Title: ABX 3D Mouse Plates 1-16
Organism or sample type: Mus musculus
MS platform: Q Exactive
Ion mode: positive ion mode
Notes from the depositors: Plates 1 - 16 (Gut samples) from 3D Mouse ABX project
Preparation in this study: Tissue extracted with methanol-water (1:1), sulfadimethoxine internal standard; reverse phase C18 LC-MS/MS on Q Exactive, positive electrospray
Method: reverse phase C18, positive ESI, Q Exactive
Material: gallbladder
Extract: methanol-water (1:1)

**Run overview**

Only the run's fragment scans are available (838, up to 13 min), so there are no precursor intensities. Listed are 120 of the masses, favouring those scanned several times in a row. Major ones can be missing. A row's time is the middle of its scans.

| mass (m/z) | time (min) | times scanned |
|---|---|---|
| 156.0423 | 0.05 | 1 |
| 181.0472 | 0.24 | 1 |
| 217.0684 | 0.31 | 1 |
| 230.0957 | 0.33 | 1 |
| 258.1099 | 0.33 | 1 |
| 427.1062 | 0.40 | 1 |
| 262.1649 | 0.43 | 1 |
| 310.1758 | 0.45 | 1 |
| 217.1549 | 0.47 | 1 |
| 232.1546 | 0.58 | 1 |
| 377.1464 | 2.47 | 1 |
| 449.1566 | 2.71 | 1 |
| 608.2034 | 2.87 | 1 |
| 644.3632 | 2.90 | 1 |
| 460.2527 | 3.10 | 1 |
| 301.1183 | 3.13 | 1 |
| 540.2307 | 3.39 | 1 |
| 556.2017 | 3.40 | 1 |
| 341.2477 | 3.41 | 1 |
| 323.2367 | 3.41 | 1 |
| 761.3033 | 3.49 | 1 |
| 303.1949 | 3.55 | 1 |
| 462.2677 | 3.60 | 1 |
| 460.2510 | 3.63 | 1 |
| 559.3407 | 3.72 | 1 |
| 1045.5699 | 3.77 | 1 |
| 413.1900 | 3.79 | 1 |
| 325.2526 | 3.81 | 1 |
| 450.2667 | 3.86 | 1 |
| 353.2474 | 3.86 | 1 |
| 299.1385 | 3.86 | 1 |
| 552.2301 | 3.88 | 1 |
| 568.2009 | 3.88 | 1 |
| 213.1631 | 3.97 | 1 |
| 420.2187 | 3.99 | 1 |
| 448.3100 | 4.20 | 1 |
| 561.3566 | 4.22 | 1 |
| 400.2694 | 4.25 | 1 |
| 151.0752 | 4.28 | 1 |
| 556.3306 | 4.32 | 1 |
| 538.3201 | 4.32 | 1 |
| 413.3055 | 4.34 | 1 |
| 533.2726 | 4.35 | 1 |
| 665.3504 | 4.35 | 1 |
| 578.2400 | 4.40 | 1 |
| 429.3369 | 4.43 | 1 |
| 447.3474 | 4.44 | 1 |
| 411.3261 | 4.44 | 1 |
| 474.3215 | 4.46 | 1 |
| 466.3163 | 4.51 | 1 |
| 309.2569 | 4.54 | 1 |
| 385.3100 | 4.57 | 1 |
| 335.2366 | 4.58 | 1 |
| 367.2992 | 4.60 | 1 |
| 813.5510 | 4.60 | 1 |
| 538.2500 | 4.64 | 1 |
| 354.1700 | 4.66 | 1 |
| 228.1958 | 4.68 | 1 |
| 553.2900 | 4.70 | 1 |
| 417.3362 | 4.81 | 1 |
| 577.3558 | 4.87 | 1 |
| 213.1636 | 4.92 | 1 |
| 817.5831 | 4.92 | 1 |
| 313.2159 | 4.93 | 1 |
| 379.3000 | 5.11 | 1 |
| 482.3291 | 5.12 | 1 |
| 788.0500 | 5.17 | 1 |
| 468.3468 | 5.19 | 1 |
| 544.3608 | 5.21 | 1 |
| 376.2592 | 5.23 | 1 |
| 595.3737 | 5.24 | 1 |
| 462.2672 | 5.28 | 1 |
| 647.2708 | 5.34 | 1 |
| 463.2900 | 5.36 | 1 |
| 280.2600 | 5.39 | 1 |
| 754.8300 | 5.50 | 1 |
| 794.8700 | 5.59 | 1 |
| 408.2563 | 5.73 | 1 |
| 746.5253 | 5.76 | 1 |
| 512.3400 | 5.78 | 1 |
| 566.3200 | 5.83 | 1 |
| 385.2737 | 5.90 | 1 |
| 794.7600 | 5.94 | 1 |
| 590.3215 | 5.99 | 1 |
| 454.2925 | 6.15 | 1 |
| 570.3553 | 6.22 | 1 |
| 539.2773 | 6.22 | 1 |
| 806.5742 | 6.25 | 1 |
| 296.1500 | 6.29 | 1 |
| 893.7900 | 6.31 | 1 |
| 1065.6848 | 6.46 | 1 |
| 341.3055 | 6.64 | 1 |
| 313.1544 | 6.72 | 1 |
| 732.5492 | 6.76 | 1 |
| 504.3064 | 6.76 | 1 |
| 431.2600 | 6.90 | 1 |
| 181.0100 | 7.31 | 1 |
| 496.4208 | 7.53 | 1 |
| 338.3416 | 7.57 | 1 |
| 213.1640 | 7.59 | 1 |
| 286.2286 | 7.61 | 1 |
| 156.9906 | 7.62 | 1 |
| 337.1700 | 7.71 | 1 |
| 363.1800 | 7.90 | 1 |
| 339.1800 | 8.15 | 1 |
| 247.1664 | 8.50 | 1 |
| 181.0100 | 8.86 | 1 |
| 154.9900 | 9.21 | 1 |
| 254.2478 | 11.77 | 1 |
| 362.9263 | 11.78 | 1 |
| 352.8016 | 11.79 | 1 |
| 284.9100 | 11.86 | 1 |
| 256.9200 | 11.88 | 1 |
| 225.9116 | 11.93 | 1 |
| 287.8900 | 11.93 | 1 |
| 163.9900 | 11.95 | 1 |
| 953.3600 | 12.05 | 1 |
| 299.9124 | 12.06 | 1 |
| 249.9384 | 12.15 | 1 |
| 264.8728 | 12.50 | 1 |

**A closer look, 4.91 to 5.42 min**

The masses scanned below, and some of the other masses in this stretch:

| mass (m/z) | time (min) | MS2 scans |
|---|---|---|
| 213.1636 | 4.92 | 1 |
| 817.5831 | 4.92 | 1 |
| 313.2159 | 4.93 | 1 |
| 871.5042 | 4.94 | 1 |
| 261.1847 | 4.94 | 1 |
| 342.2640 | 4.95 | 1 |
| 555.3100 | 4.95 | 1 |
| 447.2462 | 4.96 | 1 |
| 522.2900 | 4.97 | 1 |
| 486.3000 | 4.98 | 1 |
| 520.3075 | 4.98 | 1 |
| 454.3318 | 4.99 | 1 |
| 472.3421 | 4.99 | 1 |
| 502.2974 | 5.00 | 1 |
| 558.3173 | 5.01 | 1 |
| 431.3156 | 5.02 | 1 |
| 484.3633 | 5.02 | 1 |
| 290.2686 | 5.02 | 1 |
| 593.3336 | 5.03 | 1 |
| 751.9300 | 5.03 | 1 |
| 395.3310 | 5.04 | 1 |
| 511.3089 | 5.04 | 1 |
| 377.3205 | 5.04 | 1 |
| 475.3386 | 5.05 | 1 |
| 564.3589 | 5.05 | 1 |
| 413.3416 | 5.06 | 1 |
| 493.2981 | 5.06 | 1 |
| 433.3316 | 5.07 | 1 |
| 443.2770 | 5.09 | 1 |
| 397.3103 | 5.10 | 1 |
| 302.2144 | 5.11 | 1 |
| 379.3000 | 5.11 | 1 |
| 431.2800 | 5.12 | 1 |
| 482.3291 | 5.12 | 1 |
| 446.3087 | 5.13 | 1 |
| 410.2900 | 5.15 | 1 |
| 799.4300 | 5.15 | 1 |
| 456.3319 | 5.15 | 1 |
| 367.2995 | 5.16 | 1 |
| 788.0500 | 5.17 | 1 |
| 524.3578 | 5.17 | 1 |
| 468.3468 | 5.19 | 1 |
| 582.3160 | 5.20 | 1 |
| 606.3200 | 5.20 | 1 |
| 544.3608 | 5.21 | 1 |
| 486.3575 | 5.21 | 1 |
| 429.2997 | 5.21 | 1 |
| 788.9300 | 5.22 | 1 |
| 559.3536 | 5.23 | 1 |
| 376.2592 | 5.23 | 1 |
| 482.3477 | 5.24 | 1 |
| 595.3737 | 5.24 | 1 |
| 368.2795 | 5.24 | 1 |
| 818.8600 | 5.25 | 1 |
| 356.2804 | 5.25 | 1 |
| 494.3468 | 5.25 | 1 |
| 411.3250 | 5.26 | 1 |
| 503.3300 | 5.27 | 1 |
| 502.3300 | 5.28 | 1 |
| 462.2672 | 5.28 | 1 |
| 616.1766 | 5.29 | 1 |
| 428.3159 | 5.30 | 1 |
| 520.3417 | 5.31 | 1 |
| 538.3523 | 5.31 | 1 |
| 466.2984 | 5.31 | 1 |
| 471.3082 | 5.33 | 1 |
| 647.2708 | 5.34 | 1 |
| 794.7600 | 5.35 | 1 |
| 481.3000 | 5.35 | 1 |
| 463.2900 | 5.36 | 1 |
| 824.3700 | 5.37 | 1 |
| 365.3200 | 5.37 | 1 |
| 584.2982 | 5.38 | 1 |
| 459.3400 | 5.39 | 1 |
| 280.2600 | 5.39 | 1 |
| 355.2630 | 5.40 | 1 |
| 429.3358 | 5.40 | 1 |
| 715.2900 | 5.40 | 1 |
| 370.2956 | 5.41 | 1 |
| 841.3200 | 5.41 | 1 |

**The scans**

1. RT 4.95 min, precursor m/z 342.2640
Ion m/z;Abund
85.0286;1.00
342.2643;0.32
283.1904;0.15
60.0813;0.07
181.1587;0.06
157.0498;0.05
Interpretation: [M+H]+ of CAR 12:1, C19H35NO4 (rule-based lipid annotation). Double-bond position and branching are not determined.
Annotated peaks: 60.0813 = C3H10N+; 85.0286 = C4H5O2+; 157.0498 = C7H9O4+; 181.1587 = C12H21O+; 283.1904 = C16H27O4+; 342.2643 = C19H36NO4+ precursor

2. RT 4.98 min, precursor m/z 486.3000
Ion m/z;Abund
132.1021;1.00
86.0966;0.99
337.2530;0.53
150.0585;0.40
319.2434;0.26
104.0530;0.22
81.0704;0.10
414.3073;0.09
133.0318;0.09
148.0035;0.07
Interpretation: Ranked ion formulas (unconfirmed): C24H44N3O5S+, score 0.14. By mass alone: 132.1021 C6H14NO2+, 86.0966 C5H12N+, 81.0704 C6H9+.

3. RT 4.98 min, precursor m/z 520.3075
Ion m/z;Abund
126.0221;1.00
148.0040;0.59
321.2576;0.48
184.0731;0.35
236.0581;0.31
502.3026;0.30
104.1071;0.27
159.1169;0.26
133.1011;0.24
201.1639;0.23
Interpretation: By mass alone: 159.1169 C12H15+, 133.1011 C10H13+, 104.1071 C5H14NO+.

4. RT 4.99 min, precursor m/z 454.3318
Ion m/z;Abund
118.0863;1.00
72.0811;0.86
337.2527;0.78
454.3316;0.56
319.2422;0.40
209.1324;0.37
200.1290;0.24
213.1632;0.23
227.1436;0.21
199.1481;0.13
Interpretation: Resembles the [M+H-2H2O]+ spectrum of Val-UDCA (CC(C)C(NC(=O)CCC(C)C1CCC2C3C(O)CC4CC(O)CCC4(C)C3CCC12C)C(=O)O, m/z 456.3472); the precursor differs by -H2. That gives C29H44NO3+. The link is tentative.
Annotated peaks: 118.0863 = C5H12NO2+; 199.1481 = C15H19+; 200.1290 = C10H18NO3+; 209.1324 = C16H17+; 213.1632 = C16H21+; 227.1436 = C16H19O+; 319.2422 = C24H31+; 337.2527 = C24H33O+; 454.3316 = C29H44NO3+ precursor

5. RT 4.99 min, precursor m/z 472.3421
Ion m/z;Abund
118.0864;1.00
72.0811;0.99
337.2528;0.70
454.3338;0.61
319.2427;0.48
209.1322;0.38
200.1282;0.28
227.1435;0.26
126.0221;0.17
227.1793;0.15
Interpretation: The ion is C29H46NO4+. Class: Steroids and steroid derivatives.
Annotated peaks: 72.0811 = C4H10N+; 118.0864 = C5H12NO2+; 200.1282 = C10H18NO3+; 209.1322 = C16H17+; 227.1435 = C16H19O+; 227.1793 = C17H23+; 337.2528 = C24H33O+

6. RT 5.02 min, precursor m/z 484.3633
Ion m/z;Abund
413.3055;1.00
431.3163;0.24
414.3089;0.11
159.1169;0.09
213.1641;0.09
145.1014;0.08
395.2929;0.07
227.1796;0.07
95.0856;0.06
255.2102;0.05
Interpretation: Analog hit: trihydroxycholestanoic acid | CC(CCCC(C)C1CCC2C3C(O)CC4CC(O)CCC4(C)C3CC(O)C12C)C(=O)O | [M+NH4]+ | delta +15.9949 | +O. Formula C27H46O6, [M+NH4]+. Suggests an extra oxygen (hydroxylated or oxidized form).
Annotated peaks: 95.0856 = C7H11+; 145.1014 = C11H13+; 159.1169 = C12H15+; 213.1641 = C16H21+; 227.1796 = C17H23+; 255.2102 = C19H27+; 413.3055 = C27H41O3+; 431.3163 = C27H43O4+

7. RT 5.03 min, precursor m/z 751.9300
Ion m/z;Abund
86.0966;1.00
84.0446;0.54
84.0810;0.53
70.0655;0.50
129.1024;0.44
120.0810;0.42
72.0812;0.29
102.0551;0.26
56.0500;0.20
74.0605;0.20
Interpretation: By mass alone: 129.1024 C6H13N2O+, 120.0810 C8H10N+, 102.0551 C4H8NO2+, 86.0966 C5H12N+, 84.0810 C5H10N+, 84.0446 C4H6NO+, 74.0605 C3H8NO+, 72.0812 C4H10N+, 70.0655 C4H8N+, 56.0500 C3H6N+.

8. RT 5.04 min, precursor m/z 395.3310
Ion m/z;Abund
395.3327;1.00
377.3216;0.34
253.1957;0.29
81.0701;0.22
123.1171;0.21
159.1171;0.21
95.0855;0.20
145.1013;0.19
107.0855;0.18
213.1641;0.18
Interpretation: The ion is C28H43O+. Class: Steroids and steroid derivatives.
Annotated peaks: 81.0701 = C6H9+; 95.0855 = C7H11+; 107.0855 = C8H11+; 123.1171 = C9H15+; 145.1013 = C11H13+; 159.1171 = C12H15+; 213.1641 = C16H21+; 253.1957 = C19H25+; 377.3216 = C28H41+; 395.3327 = C28H43O+ precursor

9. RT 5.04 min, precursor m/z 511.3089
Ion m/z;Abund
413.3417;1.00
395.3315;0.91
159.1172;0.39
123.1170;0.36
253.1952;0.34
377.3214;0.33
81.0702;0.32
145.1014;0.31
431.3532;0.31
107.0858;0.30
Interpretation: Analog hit: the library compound | CC(CCC(CCO)OS(=O)(=O)O)C1CCC2C3C(O)CC4CC(O)CCC4(C)C3CC(O)C12C | [M+H-2H2O]+ | delta +28.0313 | +C2H4. That gives C28H47O6S+. The link is tentative.
Annotated peaks: 107.0858 = C8H11+; 123.1170 = C9H15+; 145.1014 = C11H13+; 159.1172 = C12H15+; 253.1952 = C19H25+; 413.3417 = C28H45O2+; 431.3532 = C28H47O3+

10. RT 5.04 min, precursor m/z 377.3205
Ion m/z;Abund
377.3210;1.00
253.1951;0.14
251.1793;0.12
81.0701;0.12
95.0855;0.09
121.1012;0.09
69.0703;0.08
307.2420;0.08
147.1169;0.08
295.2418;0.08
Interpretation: Tentative composition C28H41+.
Annotated peaks: 69.0703 = C5H9+; 81.0701 = C6H9+; 95.0855 = C7H11+; 121.1012 = C9H13+; 147.1169 = C11H15+; 251.1793 = C19H23+; 253.1951 = C19H25+; 295.2418 = C22H31+; 307.2420 = C23H31+; 377.3210 = C28H41+ precursor
Candidates for C28H44O2 [M+H-2H2O]+, with the chance of each: 25-hydroxyvitamin D2, C=C1CCC(O)CC1=CC=C1CCCC2(C)C1CCC2C(C)C=CC(C)C(C)(C)O 0.11; 24-hydroxyvitamin D2, C=C1CCC(O)CC1=CC=C1CCCC2(C)C1CCC2C(C)C=CC(C)(O)C(C)C 0.06; none of these 0.83

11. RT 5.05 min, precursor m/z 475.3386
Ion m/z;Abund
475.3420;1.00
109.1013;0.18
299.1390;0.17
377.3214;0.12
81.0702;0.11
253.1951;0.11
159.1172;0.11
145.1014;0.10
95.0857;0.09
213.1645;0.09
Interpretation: By mass alone: 159.1172 C12H15+, 145.1014 C11H13+, 109.1013 C8H13+, 95.0857 C7H11+, 81.0702 C6H9+.

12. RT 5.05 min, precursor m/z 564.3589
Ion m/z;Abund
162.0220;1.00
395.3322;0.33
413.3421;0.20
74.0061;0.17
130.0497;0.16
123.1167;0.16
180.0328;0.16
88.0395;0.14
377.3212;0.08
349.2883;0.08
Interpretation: By mass alone: 130.0497 C5H8NO3+, 123.1167 C9H15+, 88.0395 C3H6NO2+.

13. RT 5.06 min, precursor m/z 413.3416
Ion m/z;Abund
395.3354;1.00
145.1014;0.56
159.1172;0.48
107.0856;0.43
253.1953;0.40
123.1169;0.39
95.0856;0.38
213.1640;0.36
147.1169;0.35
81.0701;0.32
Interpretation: The ion is C28H45O2+.
Annotated peaks: 81.0701 = C6H9+; 95.0856 = C7H11+; 107.0856 = C8H11+; 123.1169 = C9H15+; 145.1014 = C11H13+; 147.1169 = C11H15+; 159.1172 = C12H15+; 213.1640 = C16H21+; 253.1953 = C19H25+

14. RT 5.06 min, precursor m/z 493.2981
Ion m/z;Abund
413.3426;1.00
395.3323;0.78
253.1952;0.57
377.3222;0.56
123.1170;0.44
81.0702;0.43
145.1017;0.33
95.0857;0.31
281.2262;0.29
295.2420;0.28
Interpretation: Tentative composition C28H45O5S+.
Annotated peaks: 81.0702 = C6H9+; 95.0857 = C7H11+; 123.1170 = C9H15+; 145.1017 = C11H13+; 253.1952 = C19H25+; 281.2262 = C21H29+; 295.2420 = C22H31+; 395.3323 = C28H43O+; 413.3426 = C28H45O2+

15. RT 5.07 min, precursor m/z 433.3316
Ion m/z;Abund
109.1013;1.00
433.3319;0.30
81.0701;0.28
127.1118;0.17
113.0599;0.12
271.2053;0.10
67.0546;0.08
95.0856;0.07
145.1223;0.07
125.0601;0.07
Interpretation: The ion is C27H45O4+. Class: Steroids and steroid derivatives.
Annotated peaks: 67.0546 = C5H7+; 81.0701 = C6H9+; 95.0856 = C7H11+; 109.1013 = C8H13+; 113.0599 = C6H9O2+; 125.0601 = C7H9O2+; 127.1118 = C8H15O+; 145.1223 = C8H17O2+; 271.2053 = C19H27O+; 433.3319 = C27H45O4+ precursor

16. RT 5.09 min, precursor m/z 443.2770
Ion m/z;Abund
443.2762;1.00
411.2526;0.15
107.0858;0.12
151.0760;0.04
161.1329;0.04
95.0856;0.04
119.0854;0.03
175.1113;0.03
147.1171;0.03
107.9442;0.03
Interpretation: Tentative composition C25H40NaO5+.
Annotated peaks: 95.0856 = C7H11+; 107.0858 = C8H11+; 119.0854 = C9H11+; 147.1171 = C11H15+; 151.0760 = C9H11O2+; 161.1329 = C12H17+; 175.1113 = C12H15O+; 443.2762 = C25H40NaO5+ precursor
Candidates for C25H40O5 [M+Na]+, with the chance of each: Stolonoxide A methyl ester, C=CCCC=CC=CCCCCCCC1CCC(C2CCC(CC(=O)OC)OO2)O1 0.10; none of these 0.90

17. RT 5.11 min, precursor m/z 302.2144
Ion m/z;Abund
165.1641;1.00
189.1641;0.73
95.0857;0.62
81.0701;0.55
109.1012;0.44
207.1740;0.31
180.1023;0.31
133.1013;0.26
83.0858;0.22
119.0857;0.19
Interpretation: Ranked ion formulas (unconfirmed): C16H32NO2S+, score 0.61. If right, neutral C16H31NO2S, [M+H]+. Under C16H32NO2S+: assigned product ions: 207.1740 C14H23O+, 189.1641 C14H21+, 165.1641 C12H21+, 133.1013 C10H13+, 119.0857 C9H11+, 109.1012 C8H13+, 95.0857 C7H11+, 83.0858 C6H11+, 81.0701 C6H9+.

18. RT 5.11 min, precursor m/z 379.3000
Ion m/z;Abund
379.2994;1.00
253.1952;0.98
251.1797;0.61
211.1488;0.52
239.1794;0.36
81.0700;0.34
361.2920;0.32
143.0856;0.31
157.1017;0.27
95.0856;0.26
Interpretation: The ion is C27H39O+. Class: Steroids and steroid derivatives.
Annotated peaks: 81.0700 = C6H9+; 95.0856 = C7H11+; 143.0856 = C11H11+; 157.1017 = C12H13+; 211.1488 = C16H19+; 239.1794 = C18H23+; 251.1797 = C19H23+; 253.1952 = C19H25+; 379.2994 = C27H39O+ precursor

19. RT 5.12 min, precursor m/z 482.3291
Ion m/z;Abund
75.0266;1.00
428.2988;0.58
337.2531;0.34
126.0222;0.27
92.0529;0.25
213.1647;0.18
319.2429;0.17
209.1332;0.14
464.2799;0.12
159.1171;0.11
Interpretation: Ion C27H48NO4S+, likely [M+H]+ of C27H47NO4S; structure open.
Annotated peaks: 75.0266 = C3H7S+; 92.0529 = C3H10NS+; 126.0222 = C2H8NO3S+; 159.1171 = C12H15+; 209.1332 = C16H17+; 213.1647 = C16H21+; 319.2429 = C24H31+; 337.2531 = C24H33O+; 428.2988 = C27H42NOS+
Candidates for C27H47NO4S [M+H]+, with the chance of each: CSCCNC(=O)CCC(C)C1CCC2C3C(O)CC4CC(O)CCC4(C)C3CC(O)C12C 0.47; CSCCNC(=O)CCC(C)C1CCC2C3C(O)C(O)C4CC(O)CCC4(C)C3CCC12C 0.17; none of these 0.36

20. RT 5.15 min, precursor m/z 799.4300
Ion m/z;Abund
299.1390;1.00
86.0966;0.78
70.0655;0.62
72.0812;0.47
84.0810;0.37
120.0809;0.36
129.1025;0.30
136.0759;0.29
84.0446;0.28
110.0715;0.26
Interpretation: By mass alone: 136.0759 C8H10NO+, 129.1025 C6H13N2O+, 120.0809 C8H10N+, 110.0715 C5H8N3+, 86.0966 C5H12N+, 84.0810 C5H10N+, 84.0446 C4H6NO+, 72.0812 C4H10N+, 70.0655 C4H8N+.

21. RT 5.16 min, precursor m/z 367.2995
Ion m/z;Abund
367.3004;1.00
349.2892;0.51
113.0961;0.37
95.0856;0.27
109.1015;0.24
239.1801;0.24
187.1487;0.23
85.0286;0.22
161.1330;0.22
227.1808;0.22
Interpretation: The ion is C26H39O+.
Annotated peaks: 95.0856 = C7H11+; 109.1015 = C8H13+; 113.0961 = C7H13O+; 161.1330 = C12H17+; 187.1487 = C14H19+; 239.1801 = C18H23+; 349.2892 = C26H37+; 367.3004 = C26H39O+ precursor

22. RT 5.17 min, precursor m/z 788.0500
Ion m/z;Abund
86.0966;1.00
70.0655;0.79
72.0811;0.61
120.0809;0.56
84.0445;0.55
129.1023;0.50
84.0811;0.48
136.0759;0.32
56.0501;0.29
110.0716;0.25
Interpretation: By mass alone: 136.0759 C8H10NO+, 129.1023 C6H13N2O+, 120.0809 C8H10N+, 110.0716 C5H8N3+, 86.0966 C5H12N+, 84.0811 C5H10N+, 84.0445 C4H6NO+, 72.0811 C4H10N+, 70.0655 C4H8N+, 56.0501 C3H6N+.

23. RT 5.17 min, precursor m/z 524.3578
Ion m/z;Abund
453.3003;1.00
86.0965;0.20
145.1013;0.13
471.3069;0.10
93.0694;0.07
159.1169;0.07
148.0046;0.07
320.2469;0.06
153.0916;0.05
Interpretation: The ion is C29H50NO7+.
Annotated peaks: 93.0694 = C7H9+; 145.1013 = C11H13+; 153.0916 = C9H13O2+; 159.1169 = C12H15+; 453.3003 = C29H41O4+

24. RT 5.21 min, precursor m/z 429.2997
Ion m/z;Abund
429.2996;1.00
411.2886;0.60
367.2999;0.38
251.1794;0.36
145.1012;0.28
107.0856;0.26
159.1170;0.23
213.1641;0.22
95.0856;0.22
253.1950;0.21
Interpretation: Level 3: related to the [M+H-2H2O]+ ion of Varanic acid, CC(CCC(O)C(C)C(=O)O)C1CCC2C3C(O)CC4CC(O)CCC4(C)C3CC(O)C12C, with -H2 (-2.0157 Da). Ion formula C27H41O4+. The link is tentative.
Annotated peaks: 107.0856 = C8H11+; 145.1012 = C11H13+; 159.1170 = C12H15+; 213.1641 = C16H21+; 251.1794 = C19H23+; 253.1950 = C19H25+; 367.2999 = C26H39O+; 411.2886 = C27H39O3+; 429.2996 = C27H41O4+ precursor

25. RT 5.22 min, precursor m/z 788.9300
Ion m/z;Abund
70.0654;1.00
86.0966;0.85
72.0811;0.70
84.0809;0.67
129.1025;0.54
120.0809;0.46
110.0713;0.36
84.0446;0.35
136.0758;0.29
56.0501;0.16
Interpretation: By mass alone: 136.0758 C8H10NO+, 129.1025 C6H13N2O+, 120.0809 C8H10N+, 110.0713 C5H8N3+, 86.0966 C5H12N+, 84.0809 C5H10N+, 84.0446 C4H6NO+, 72.0811 C4H10N+, 70.0654 C4H8N+, 56.0501 C3H6N+.

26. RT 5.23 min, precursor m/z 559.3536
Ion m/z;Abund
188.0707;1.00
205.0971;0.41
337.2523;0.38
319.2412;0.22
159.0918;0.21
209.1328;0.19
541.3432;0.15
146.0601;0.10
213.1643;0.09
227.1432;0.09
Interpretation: The ion is C35H47N2O4+. Class: Steroids and steroid derivatives.
Annotated peaks: 146.0601 = C9H8NO+; 159.0918 = C10H11N2+; 188.0707 = C11H10NO2+; 205.0971 = C11H13N2O2+; 209.1328 = C16H17+; 213.1643 = C16H21+; 227.1432 = C16H19O+; 319.2412 = C24H31+; 337.2523 = C24H33O+; 541.3432 = C35H45N2O3+

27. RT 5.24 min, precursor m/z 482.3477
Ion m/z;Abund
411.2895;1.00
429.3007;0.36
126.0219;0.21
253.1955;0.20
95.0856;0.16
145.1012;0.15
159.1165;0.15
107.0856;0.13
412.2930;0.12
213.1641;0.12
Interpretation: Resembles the [M+NH4]+ spectrum of trihydroxycholestanoic acid (CC(CCCC(C)C1CCC2C3C(O)CC4CC(O)CCC4(C)C3CC(O)C12C)C(=O)O, m/z 468.3684); the precursor differs by +O -H2. So [M+NH4]+ of C27H44O6. Treat the relationship as a lead only.
Annotated peaks: 95.0856 = C7H11+; 107.0856 = C8H11+; 145.1012 = C11H13+; 159.1165 = C12H15+; 213.1641 = C16H21+; 253.1955 = C19H25+; 411.2895 = C27H39O3+; 429.3007 = C27H41O4+

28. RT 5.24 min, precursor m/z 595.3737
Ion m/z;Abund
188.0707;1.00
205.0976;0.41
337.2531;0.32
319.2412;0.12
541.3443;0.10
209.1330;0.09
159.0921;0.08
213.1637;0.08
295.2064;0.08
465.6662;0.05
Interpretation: Ion C35H51N2O6+, likely [M+H]+ of C35H50N2O6; structure open. Class: Steroids and steroid derivatives.
Annotated peaks: 159.0921 = C10H11N2+; 188.0707 = C11H10NO2+; 205.0976 = C11H13N2O2+; 209.1330 = C16H17+; 213.1637 = C16H21+; 295.2064 = C21H27O+; 319.2412 = C24H31+; 337.2531 = C24H33O+; 541.3443 = C35H45N2O3+

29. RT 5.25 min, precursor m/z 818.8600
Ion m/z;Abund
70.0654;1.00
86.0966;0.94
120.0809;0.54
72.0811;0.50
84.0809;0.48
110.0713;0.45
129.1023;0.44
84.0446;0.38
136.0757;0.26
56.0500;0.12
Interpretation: By mass alone: 136.0757 C8H10NO+, 129.1023 C6H13N2O+, 120.0809 C8H10N+, 110.0713 C5H8N3+, 86.0966 C5H12N+, 84.0809 C5H10N+, 84.0446 C4H6NO+, 72.0811 C4H10N+, 70.0654 C4H8N+, 56.0500 C3H6N+.

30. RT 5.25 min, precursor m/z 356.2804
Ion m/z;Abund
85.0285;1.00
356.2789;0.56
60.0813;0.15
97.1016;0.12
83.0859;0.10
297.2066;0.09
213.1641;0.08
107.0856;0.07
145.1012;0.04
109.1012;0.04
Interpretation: CAR 13:1, C20H37NO4, [M+H]+; acylcarnitine by its class-specific fragments. Double-bond position and branching are not determined.
Annotated peaks: 60.0813 = C3H10N+; 83.0859 = C6H11+; 85.0285 = C4H5O2+; 97.1016 = C7H13+; 107.0856 = C8H11+; 109.1012 = C8H13+; 145.1012 = C11H13+; 297.2066 = C17H29O4+; 356.2789 = C20H38NO4+ precursor

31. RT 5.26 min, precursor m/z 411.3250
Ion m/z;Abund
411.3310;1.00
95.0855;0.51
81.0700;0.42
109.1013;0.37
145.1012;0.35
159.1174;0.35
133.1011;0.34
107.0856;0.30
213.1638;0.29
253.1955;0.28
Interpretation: Ranked ion formulas (unconfirmed): C28H43O2+, score 0.88. Under C28H43O2+: assigned ions: 253.1955 C19H25+, 213.1638 C16H21+, 159.1174 C12H15+, 145.1012 C11H13+, 133.1011 C10H13+, 109.1013 C8H13+, 107.0856 C8H11+, 95.0855 C7H11+, 81.0700 C6H9+.

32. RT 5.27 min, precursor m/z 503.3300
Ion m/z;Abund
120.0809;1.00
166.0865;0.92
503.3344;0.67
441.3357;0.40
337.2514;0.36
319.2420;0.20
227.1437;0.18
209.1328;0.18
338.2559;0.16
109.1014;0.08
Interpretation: Ranked ion formulas (unconfirmed): C29H47N2O3S+, score 0.71. Under C29H47N2O3S+: assigned ions: 441.3357 C29H45O3+, 337.2514 C16H37N2O3S+, 227.1437 C16H19O+, 166.0865 C9H12NO2+, 120.0809 C8H10N+, 109.1014 C8H13+.

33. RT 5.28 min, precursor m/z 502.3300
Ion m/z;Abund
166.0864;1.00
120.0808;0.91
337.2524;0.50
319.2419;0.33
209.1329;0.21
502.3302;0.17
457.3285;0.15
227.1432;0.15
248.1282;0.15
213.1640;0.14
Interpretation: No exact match. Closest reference: Phenylalanine conjugated chenodeoxycholic acid, CC(CCC(=O)NC(Cc1ccccc1)C(=O)O)C1CCC2C3C(O)CC4CC(O)CCC4(C)C3CCC12C ([M+H-2H2O]+ 504.3472), shifted by -2.0157 (-H2). Ion formula C33H44NO3+. The link is tentative.
Annotated peaks: 120.0808 = C8H10N+; 166.0864 = C9H12NO2+; 209.1329 = C16H17+; 213.1640 = C16H21+; 227.1432 = C16H19O+; 248.1282 = C14H18NO3+; 319.2419 = C24H31+; 337.2524 = C24H33O+; 502.3302 = C33H44NO3+ precursor

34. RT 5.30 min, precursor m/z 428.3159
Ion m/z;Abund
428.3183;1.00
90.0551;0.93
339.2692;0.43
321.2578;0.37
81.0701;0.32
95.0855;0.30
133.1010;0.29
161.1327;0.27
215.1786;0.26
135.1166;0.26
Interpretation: Ion C27H42NO3+, likely [M+H-2H2O]+ of C27H45NO5; structure open.
Annotated peaks: 81.0701 = C6H9+; 90.0551 = C3H8NO2+; 95.0855 = C7H11+; 133.1010 = C10H13+; 135.1166 = C10H15+; 161.1327 = C12H17+; 215.1786 = C16H23+; 321.2578 = C24H33+; 339.2692 = C24H35O+; 428.3183 = C27H42NO3+ precursor
Candidates for C27H45NO5 [M+H-2H2O]+, with the chance of each: Ala-DCA, CC(NC(=O)CCC(C)C1CCC2C3CCC4CC(O)CCC4(C)C3CC(O)C12C)C(=O)O 0.14; Ala-HDCA, CC(NC(=O)CCC(C)C1CCC2C3CC(O)C4CC(O)CCC4(C)C3CCC12C)C(=O)O (in silico) 0.09; Alanine conjugated chenodeoxycholic acid, CC(NC(=O)CCC(C)C1CCC2C3C(O)CC4CC(O)CCC4(C)C3CCC12C)C(=O)O 0.08; none of these 0.69

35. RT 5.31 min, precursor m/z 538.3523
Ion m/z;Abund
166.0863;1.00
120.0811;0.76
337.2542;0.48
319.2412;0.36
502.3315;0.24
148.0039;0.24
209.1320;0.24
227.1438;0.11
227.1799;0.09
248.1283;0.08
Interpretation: The ion is C33H48NO5+.
Annotated peaks: 120.0811 = C8H10N+; 166.0863 = C9H12NO2+; 209.1320 = C16H17+; 227.1438 = C16H19O+; 227.1799 = C17H23+; 248.1283 = C14H18NO3+; 319.2412 = C24H31+; 502.3315 = C33H44NO3+

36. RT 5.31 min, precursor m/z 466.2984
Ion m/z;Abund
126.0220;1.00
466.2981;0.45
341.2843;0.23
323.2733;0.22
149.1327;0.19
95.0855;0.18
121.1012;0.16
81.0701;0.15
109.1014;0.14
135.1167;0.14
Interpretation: C26H45NO5S, seen as [M+H-H2O]+. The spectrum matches Taurolithocholic acid, CC(CCC(=O)NCCS(=O)(=O)O)C1CCC2C3CCC4CC(O)CCC4(C)C3CCC12C (MSI level 2). Ambiguous: (((7b)-7-hydroxy-24-oxocholan-24-yl)amino)ethanesulfonic acid (CC(CCC(=O)NCCS(=O)(=O)O)C1CCC2C3C(O)CC4CCCCC4(C)C3CCC12C) fits too.
Annotated peaks: 81.0701 = C6H9+; 95.0855 = C7H11+; 109.1014 = C8H13+; 121.1012 = C9H13+; 126.0220 = C2H8NO3S+; 135.1167 = C10H15+; 149.1327 = C11H17+; 323.2733 = C24H35+; 341.2843 = C24H37O+; 466.2981 = C26H44NO4S+ precursor

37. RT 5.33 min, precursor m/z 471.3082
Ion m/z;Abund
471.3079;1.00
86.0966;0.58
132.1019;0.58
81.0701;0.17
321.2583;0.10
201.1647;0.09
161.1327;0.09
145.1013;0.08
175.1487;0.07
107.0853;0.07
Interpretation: Ranked ion formulas (unconfirmed): C24H43N2O7+, score 0.09. By mass alone: 161.1327 C12H17+, 145.1013 C11H13+, 132.1019 C6H14NO2+, 107.0853 C8H11+, 86.0966 C5H12N+, 81.0701 C6H9+.

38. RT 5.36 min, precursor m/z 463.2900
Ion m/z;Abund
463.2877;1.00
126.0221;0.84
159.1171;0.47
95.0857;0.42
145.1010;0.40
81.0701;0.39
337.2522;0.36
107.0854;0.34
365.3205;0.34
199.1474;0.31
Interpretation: By mass alone: 159.1171 C12H15+, 145.1010 C11H13+, 107.0854 C8H11+, 95.0857 C7H11+, 81.0701 C6H9+.

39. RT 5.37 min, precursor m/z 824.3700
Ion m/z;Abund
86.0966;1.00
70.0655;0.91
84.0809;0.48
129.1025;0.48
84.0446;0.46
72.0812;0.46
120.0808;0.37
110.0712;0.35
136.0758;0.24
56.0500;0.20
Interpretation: By mass alone: 136.0758 C8H10NO+, 129.1025 C6H13N2O+, 120.0808 C8H10N+, 110.0712 C5H8N3+, 86.0966 C5H12N+, 84.0809 C5H10N+, 84.0446 C4H6NO+, 72.0812 C4H10N+, 70.0655 C4H8N+, 56.0500 C3H6N+.

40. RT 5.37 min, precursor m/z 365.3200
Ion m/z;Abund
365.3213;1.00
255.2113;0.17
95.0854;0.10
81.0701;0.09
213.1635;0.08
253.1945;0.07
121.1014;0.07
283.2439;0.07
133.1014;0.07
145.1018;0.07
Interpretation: The ion is C27H41+.
Annotated peaks: 81.0701 = C6H9+; 95.0854 = C7H11+; 121.1014 = C9H13+; 133.1014 = C10H13+; 145.1018 = C11H13+; 213.1635 = C16H21+; 253.1945 = C19H25+; 255.2113 = C19H27+; 365.3213 = C27H41+ precursor

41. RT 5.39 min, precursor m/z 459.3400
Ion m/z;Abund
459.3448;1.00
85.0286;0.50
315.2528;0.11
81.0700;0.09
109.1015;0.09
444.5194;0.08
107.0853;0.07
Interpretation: By mass alone: 109.1015 C8H13+, 107.0853 C8H11+, 85.0286 C4H5O2+, 81.0700 C6H9+.

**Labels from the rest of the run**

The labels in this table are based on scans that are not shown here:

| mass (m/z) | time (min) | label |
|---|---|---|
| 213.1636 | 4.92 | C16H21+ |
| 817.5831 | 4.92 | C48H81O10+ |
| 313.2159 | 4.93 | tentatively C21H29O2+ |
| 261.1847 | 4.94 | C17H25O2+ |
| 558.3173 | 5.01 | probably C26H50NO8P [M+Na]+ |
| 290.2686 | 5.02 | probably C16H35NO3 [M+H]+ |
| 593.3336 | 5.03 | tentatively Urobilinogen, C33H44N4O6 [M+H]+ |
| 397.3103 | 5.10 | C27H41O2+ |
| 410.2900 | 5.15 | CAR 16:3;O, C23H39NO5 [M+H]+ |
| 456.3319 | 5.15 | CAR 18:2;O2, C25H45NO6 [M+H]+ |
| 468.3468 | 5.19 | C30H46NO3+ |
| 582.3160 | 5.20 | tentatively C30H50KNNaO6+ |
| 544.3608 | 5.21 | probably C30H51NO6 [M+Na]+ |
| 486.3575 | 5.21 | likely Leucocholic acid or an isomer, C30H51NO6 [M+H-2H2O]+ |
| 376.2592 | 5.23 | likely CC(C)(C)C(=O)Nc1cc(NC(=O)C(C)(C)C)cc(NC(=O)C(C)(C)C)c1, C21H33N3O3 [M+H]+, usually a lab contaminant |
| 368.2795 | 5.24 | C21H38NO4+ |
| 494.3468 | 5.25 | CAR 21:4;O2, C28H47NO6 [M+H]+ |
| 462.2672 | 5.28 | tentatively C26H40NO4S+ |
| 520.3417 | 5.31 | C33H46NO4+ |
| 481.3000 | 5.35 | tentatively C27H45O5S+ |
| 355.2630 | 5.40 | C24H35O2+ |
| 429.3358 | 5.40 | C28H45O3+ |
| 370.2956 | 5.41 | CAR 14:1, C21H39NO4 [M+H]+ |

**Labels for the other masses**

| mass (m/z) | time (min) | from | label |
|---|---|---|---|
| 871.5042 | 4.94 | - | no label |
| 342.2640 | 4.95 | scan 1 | CAR 12:1, C19H35NO4 [M+H]+ |
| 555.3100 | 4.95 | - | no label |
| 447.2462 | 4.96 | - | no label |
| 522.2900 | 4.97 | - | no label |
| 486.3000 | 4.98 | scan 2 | no label |
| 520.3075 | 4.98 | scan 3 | no label |
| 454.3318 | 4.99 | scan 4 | C29H44NO3+ |
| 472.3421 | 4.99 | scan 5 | C29H46NO4+ |
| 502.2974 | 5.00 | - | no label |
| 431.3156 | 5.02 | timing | probably [M+H-2H2O]+ of the molecule that gives 484.3633 (C27H46O6) |
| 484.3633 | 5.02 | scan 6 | probably C27H46O6 [M+NH4]+ |
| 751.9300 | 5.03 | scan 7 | no label |
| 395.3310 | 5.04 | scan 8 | C28H43O+ |
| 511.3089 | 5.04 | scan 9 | C28H47O6S+ |
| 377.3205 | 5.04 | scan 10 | tentatively C28H41+ |
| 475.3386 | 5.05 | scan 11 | no label |
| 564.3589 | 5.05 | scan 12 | no label |
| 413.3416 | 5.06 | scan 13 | C28H45O2+ |
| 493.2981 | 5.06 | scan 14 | tentatively C28H45O5S+ |
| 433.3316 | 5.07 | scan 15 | C27H45O4+ |
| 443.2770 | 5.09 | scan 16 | tentatively C25H40NaO5+ |
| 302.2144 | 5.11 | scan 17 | no label |
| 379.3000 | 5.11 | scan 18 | C27H39O+ |
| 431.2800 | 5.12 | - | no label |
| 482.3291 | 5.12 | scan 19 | probably C27H47NO4S [M+H]+ |
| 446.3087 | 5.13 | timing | probably [M+H-2H2O]+ of the molecule that gives 482.3291 (C27H47NO4S) |
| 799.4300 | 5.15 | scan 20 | no label |
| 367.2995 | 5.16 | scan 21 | C26H39O+ |
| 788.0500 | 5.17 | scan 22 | no label |
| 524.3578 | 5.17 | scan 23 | C29H50NO7+ |
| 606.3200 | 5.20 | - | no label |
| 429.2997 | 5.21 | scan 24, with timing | probably [M+H-2H2O]+ of the molecule that gives 482.3477 (C27H44O6) |
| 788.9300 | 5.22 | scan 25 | no label |
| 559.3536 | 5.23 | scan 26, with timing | probably [M+H-2H2O]+ of the molecule that gives 595.3737 (C35H50N2O6) |
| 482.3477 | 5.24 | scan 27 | probably C27H44O6 [M+NH4]+ |
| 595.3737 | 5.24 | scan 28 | probably C35H50N2O6 [M+H]+ |
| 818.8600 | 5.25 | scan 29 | no label |
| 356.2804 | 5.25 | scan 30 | CAR 13:1, C20H37NO4 [M+H]+ |
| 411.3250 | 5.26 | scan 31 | no label |
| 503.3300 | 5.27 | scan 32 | no label |
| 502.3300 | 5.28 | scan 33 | C33H44NO3+ |
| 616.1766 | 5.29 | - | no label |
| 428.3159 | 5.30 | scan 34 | probably C27H45NO5 [M+H-2H2O]+ |
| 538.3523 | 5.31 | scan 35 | C33H48NO5+ |
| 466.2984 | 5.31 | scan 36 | putatively Taurolithocholic acid or an isomer, C26H45NO5S [M+H-H2O]+ |
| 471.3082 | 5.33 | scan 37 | no label |
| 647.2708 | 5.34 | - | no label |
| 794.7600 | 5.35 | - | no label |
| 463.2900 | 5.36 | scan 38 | no label |
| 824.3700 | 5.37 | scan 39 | no label |
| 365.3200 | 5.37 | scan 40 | C27H41+ |
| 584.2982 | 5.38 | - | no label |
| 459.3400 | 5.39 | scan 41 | no label |
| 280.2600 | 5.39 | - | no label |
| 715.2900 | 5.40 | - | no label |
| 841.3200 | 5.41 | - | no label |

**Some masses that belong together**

- At 5.02 min, 2 masses probably come from one molecule, C27H46O6: 484.3633 [M+NH4]+ and 431.3156 [M+H-2H2O]+.
- At 5.12 min, 2 masses probably come from one molecule, C27H47NO4S: 482.3291 [M+H]+ and 446.3087 [M+H-2H2O]+.
- At 5.24 min, 2 masses probably come from one molecule, C27H44O6: 482.3477 [M+NH4]+ and 429.2997 [M+H-2H2O]+.
- At 5.24 min, 2 masses probably come from one molecule, C35H50N2O6: 595.3737 [M+H]+ and 559.3536 [M+H-2H2O]+.